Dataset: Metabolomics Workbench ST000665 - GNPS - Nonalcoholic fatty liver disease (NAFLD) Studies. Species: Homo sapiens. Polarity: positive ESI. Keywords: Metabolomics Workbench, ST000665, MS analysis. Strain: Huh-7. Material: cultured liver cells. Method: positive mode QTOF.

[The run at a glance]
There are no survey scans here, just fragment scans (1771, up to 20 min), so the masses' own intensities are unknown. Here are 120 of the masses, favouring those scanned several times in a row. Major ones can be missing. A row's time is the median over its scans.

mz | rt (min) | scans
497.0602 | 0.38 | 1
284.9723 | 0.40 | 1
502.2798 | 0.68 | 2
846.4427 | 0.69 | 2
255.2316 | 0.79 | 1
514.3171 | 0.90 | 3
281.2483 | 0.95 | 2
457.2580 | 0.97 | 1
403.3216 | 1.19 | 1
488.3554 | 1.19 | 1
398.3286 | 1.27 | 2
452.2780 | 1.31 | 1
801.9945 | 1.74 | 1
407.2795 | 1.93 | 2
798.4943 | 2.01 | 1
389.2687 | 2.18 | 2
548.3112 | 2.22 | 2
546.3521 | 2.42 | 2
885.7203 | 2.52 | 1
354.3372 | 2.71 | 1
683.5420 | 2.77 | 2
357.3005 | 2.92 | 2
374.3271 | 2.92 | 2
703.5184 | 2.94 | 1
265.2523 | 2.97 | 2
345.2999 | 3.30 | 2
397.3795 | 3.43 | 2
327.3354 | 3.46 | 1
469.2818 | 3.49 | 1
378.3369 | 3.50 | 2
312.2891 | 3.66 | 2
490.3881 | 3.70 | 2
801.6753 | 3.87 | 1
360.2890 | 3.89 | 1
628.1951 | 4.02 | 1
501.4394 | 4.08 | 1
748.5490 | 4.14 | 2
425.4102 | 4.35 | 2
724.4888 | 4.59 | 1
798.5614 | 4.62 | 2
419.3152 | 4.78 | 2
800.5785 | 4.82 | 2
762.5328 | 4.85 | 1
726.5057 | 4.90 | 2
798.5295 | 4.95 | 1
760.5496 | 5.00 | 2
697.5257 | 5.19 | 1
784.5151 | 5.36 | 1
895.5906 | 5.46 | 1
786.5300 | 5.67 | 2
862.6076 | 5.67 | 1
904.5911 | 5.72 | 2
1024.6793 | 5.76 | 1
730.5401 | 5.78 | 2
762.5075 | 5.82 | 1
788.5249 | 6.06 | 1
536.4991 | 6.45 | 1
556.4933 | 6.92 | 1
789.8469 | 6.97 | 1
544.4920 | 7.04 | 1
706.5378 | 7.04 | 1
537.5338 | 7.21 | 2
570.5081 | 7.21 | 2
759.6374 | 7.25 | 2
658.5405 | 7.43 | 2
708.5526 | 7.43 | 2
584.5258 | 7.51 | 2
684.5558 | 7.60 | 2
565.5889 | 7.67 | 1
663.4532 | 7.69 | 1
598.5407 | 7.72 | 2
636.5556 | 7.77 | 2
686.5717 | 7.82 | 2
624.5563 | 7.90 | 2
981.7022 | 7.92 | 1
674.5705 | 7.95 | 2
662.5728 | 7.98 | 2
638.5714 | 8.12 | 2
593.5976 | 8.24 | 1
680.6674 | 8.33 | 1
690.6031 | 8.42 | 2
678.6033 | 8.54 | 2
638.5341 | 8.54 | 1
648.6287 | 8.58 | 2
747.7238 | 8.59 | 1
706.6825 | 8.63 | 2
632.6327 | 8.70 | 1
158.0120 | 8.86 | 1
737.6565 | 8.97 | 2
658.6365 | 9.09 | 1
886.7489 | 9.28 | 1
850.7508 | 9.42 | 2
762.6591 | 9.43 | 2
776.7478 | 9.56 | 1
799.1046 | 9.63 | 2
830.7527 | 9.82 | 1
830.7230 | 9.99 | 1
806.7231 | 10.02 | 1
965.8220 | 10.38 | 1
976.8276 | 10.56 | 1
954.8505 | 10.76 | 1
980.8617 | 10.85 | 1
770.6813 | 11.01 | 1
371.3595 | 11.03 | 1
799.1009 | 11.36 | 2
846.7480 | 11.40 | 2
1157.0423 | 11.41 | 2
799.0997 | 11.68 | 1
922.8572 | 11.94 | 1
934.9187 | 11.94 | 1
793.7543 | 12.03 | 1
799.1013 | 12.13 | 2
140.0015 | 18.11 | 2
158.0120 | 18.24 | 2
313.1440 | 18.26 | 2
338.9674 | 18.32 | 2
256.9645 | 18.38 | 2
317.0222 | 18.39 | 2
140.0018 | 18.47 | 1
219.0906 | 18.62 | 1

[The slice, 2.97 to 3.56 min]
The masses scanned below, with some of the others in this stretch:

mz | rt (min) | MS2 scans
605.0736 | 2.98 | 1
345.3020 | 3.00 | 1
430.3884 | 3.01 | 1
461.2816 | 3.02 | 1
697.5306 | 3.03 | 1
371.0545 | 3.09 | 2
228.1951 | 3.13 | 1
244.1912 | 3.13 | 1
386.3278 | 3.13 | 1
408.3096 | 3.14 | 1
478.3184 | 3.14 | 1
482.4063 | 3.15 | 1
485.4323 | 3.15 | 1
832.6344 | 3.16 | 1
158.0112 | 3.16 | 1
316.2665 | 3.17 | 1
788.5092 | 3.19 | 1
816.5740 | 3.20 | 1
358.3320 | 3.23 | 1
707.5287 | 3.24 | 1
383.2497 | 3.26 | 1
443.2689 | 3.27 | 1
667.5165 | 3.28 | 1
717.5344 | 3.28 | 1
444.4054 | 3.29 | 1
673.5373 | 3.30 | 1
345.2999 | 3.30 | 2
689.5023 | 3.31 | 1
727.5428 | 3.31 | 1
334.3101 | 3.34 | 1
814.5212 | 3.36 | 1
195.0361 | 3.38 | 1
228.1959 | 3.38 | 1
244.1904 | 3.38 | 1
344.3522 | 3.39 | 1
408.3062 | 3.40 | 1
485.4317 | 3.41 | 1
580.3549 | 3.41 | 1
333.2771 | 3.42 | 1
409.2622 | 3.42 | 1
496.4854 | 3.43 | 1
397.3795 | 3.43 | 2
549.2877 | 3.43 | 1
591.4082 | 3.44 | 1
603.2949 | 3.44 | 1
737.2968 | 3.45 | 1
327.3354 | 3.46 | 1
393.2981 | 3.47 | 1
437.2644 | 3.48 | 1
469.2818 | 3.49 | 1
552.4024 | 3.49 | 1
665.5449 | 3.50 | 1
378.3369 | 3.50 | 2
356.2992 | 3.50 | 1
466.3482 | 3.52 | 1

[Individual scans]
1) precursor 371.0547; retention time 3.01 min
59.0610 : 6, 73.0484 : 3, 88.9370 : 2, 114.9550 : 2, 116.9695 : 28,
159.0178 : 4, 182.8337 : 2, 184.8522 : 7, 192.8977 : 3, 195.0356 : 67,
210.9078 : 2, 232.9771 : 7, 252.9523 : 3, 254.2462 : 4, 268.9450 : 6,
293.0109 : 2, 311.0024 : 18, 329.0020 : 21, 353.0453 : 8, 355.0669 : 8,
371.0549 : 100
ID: Likely metal adduct ion. This scan alone may not settle the call. Estimated probability 0.75.

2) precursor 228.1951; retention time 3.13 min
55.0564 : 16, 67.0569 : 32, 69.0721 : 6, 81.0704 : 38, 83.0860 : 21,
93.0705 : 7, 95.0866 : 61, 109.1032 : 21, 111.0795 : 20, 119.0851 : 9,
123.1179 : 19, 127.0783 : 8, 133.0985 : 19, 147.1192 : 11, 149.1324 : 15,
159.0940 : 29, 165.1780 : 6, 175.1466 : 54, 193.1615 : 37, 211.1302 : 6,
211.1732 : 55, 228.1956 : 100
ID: Composition C13H26NO2+; not identified further.

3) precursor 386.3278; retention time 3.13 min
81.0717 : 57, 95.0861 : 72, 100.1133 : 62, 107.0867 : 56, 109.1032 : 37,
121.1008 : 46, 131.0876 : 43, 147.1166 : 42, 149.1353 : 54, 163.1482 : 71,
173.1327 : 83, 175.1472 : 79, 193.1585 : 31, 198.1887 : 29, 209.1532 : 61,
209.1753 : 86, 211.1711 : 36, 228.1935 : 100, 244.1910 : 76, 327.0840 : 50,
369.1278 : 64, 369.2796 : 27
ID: Small ions: 173.1327 C13H17+, 163.1482 C12H19+, 147.1166 C11H15+, 121.1008 C9H13+, 107.0867 C8H11+, 100.1133 C6H14N+, 95.0861 C7H11+.

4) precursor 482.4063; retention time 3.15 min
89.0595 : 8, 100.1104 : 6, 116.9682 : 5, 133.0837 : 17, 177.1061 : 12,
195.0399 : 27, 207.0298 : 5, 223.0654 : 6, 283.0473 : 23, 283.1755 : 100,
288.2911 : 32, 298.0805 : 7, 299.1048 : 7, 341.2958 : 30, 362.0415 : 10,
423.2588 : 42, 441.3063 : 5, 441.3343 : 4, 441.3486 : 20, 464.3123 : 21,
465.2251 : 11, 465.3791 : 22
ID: Mass differences fit NH3 to 465.3791. Small ions: 89.0595 C4H9O2+.

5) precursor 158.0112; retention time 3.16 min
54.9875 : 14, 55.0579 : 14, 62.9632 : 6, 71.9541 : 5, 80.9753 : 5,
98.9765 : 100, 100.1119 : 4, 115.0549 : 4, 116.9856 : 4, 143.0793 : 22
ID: Likely inorganic or metal-containing ion. Estimated probability 0.80.

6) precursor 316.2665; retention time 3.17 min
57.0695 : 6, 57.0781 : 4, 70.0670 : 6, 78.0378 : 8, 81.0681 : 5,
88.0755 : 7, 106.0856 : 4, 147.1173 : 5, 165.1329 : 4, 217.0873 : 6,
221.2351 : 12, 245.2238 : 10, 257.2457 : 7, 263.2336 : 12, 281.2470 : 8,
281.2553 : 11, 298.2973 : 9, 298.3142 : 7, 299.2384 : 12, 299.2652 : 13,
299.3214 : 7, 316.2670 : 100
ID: Small ions: 106.0856 C4H12NO2+, 88.0755 C4H10NO+, 57.0695 C4H9+.

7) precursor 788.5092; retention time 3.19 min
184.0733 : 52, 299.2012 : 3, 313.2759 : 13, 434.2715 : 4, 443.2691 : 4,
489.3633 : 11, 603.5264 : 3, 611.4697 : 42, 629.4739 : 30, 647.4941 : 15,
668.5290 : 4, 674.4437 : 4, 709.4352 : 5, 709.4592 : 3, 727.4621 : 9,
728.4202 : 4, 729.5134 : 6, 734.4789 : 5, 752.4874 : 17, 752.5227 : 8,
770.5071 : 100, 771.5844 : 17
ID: Mass differences fit 2 H2O to 752.4874, C2H8NO4P to 647.4941.

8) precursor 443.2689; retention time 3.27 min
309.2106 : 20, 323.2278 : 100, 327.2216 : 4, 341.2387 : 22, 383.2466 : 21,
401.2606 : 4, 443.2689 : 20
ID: Ranked ion formulas (unconfirmed): C20H45O6P2+, score 0.14. Mass differences fit C2H4O2 to 383.2466.

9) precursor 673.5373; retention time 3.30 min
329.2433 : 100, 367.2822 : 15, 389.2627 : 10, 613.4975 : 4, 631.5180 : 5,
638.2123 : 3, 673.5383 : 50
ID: Ranked ion formulas (unconfirmed): C37H73N2O8+, score 0.12.

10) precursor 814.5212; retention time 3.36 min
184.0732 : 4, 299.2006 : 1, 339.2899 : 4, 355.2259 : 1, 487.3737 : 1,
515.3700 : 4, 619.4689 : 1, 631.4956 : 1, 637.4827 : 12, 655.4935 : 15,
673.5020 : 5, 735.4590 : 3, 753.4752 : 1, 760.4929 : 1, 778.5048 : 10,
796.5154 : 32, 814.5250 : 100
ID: Mass differences fit H2O to 796.5154, 2 H2O to 778.5048, C2H8NO4P to 673.5020.

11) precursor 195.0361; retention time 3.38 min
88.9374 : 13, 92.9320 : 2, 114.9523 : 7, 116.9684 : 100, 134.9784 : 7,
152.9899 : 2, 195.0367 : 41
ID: Likely inorganic or metal-containing ion. Estimated probability 0.80.

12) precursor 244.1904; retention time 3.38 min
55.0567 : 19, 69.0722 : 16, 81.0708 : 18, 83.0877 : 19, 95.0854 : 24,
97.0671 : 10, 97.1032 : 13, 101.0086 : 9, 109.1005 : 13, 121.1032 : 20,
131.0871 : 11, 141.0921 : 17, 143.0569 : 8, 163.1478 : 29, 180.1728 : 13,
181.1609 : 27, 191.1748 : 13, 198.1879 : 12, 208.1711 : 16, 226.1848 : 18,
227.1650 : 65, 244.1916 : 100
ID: Composition C13H26NO3+; not identified further. Another ion of the same compound would help confirm this.

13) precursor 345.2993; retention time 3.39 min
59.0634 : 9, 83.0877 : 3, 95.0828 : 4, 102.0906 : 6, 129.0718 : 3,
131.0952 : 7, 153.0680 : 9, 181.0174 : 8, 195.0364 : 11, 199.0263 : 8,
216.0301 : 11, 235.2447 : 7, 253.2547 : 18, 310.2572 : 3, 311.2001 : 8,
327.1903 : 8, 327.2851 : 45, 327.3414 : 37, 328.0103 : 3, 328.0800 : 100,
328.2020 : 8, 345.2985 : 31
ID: Composition C20H41O4+; not identified further. This scan alone may not settle the call.

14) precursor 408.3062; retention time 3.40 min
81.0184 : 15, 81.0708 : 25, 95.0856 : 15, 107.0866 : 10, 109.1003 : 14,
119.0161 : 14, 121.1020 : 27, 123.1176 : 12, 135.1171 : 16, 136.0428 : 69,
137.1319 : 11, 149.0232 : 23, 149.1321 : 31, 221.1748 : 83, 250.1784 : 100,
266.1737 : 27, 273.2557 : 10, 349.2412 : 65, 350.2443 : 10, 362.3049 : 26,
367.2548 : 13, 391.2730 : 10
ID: Small ions: 149.1321 C11H17+, 135.1171 C10H15+, 123.1176 C9H15+, 121.1020 C9H13+, 107.0866 C8H11+, 95.0856 C7H11+, 81.0708 C6H9+.

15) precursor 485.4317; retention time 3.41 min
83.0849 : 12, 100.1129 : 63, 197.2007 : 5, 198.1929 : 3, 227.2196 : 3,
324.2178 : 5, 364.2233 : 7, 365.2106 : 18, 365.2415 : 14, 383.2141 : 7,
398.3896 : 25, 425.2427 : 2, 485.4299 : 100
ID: Ranked ion formulas (unconfirmed): C28H57N2O4+, score 0.41. Small ions: 100.1129 C6H14N+, 83.0849 C6H11+.

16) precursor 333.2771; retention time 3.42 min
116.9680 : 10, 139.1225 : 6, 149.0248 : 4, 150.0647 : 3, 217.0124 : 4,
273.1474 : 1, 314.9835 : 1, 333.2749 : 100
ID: Tentative composition C20H38NaO2+. Another ion of the same compound would help confirm this.

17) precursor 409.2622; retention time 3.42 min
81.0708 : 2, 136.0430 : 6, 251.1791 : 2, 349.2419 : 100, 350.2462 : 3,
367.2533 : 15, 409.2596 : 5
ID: Mass differences fit C2H2O to 367.2533, C2H4O2 to 349.2419.

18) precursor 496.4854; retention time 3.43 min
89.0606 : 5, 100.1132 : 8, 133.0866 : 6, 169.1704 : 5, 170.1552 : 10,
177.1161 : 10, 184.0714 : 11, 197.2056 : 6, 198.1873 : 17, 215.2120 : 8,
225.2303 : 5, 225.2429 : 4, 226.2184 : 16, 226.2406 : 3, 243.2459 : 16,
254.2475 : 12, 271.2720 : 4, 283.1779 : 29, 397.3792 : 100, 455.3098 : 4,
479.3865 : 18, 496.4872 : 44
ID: Small ions: 170.1552 C10H20NO+, 133.0866 C6H13O3+, 100.1132 C6H14N+, 89.0606 C4H9O2+.

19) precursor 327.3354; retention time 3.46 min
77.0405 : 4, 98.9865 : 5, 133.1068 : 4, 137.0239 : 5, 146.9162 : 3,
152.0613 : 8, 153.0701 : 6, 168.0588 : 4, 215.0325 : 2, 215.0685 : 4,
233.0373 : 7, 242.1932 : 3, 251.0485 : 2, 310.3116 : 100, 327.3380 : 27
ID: Ion C20H43N2O+, likely [M+H]+ of C20H42N2O; structure open. This scan alone may not settle the call. Estimated probability 0.83.
Structure candidates for C20H42N2O [M+H]+, most likely first:
- NCCCCCCCCCCCCCCCCCCCC(N)=O (in silico), p=12%
- N-(2-aminoethyl)octadecanamide, CCCCCCCCCCCCCCCCCC(=O)NCCN, p=5%
- other, p=83%
Assigned peaks:
- m/z 310.3116 C20H40NO+ loss of NH3
- m/z 327.3380 C20H43N2O+ (precursor)

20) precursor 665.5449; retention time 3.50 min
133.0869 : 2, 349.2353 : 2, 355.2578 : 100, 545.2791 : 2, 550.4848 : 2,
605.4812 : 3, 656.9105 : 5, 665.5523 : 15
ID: Ranked ion formulas (unconfirmed): C39H73N2O6+, score 0.11.

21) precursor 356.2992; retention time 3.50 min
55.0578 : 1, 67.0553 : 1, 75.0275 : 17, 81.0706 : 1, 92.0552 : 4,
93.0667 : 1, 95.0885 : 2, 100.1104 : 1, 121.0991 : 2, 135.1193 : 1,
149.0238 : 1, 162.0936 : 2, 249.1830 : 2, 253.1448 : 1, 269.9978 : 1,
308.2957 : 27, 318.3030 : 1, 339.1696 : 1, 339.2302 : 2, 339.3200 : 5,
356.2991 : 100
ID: [M+H]+ of C21H41NOS; a weak lead is N-(2-methylsulfanylethyl)octadec-9-enamide, CCCCCCCCC=CCCCCCCCC(=O)NCCSC or something close to it. This scan alone may not settle the call. Estimated probability 0.53.
Assigned peaks:
- m/z 308.2957 C20H38NO+ loss of CH4S
- m/z 356.2991 C21H42NOS+ (precursor)

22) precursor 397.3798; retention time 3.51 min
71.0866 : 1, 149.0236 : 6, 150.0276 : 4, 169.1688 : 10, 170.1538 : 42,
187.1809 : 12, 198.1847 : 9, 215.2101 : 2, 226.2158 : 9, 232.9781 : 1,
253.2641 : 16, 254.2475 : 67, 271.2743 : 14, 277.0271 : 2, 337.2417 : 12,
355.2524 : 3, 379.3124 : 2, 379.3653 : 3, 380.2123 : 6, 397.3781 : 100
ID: Ion C24H49N2O2+, likely [M+H]+ of C24H48N2O2; structure open. Estimated probability 0.91.
Structure candidates for C24H48N2O2 [M+H]+, most likely first:
- N-[2-(octanoylamino)ethyl]tetradecanamide, CCCCCCCCCCCCCC(=O)NCCNC(=O)CCCCCCC, p=48%
- other, p=52%
Assigned peaks:
- m/z 170.1538 C10H20NO+
- m/z 187.1809 C10H23N2O+
- m/z 198.1847 C12H24NO+
- m/z 226.2158 C14H28NO+
- m/z 253.2641 C16H33N2+
- m/z 254.2475 C16H32NO+
- m/z 271.2743 C16H35N2O+
- m/z 397.3781 C24H49N2O2+ (precursor)

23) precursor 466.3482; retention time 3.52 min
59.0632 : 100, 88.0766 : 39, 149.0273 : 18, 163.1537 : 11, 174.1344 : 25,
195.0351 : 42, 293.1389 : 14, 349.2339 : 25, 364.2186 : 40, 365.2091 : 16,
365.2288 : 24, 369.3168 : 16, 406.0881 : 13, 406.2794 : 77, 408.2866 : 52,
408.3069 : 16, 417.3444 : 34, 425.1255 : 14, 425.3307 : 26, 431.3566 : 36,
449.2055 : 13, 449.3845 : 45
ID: Small ions: 174.1344 C6H16N5O+, 88.0766 C4H10NO+.

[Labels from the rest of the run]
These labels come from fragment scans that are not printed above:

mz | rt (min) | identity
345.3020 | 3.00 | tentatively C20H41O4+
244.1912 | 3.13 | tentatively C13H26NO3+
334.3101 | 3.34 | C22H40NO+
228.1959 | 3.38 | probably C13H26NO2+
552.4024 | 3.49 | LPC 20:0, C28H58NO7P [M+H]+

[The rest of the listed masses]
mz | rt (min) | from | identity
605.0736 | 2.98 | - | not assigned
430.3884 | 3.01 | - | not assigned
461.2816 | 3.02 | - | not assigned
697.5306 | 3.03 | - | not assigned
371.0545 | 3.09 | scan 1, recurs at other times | probably a metal adduct ion (perhaps background, or a peak's tail)
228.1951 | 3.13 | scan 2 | probably C13H26NO2+
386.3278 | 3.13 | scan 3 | not assigned
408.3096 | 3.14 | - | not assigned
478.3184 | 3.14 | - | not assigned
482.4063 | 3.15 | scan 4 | not assigned
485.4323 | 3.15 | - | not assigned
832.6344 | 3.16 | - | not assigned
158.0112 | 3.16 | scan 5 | probably an inorganic or metal-containing ion
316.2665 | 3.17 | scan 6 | not assigned
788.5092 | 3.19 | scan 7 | not assigned
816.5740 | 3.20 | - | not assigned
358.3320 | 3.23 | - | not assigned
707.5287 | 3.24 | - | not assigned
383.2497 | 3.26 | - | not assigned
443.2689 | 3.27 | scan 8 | not assigned
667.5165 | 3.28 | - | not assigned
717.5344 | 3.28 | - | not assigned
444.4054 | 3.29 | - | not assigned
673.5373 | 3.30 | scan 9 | not assigned
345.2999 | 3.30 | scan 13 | probably C20H41O4+
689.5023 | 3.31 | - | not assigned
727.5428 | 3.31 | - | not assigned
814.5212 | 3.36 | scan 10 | not assigned
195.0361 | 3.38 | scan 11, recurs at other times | probably an inorganic or metal-containing ion (perhaps background, or a peak's tail)
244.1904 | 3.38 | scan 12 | probably C13H26NO3+
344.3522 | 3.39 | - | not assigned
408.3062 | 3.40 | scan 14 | not assigned
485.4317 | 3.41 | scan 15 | not assigned
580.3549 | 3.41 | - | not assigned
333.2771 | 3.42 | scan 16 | tentatively C20H38NaO2+
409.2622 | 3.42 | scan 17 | not assigned
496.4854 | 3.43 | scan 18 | not assigned
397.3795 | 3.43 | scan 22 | probably C24H48N2O2 [M+H]+
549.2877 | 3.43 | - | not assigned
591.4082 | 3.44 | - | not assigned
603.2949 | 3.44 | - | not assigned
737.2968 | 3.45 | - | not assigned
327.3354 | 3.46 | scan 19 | probably C20H42N2O [M+H]+
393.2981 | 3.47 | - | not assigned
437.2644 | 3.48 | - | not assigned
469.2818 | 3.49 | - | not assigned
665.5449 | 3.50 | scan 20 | not assigned
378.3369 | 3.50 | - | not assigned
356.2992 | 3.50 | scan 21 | tentatively N-(2-methylsulfanylethyl)octadec-9-enamide or an isomer, C21H41NOS [M+H]+
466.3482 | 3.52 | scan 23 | not assigned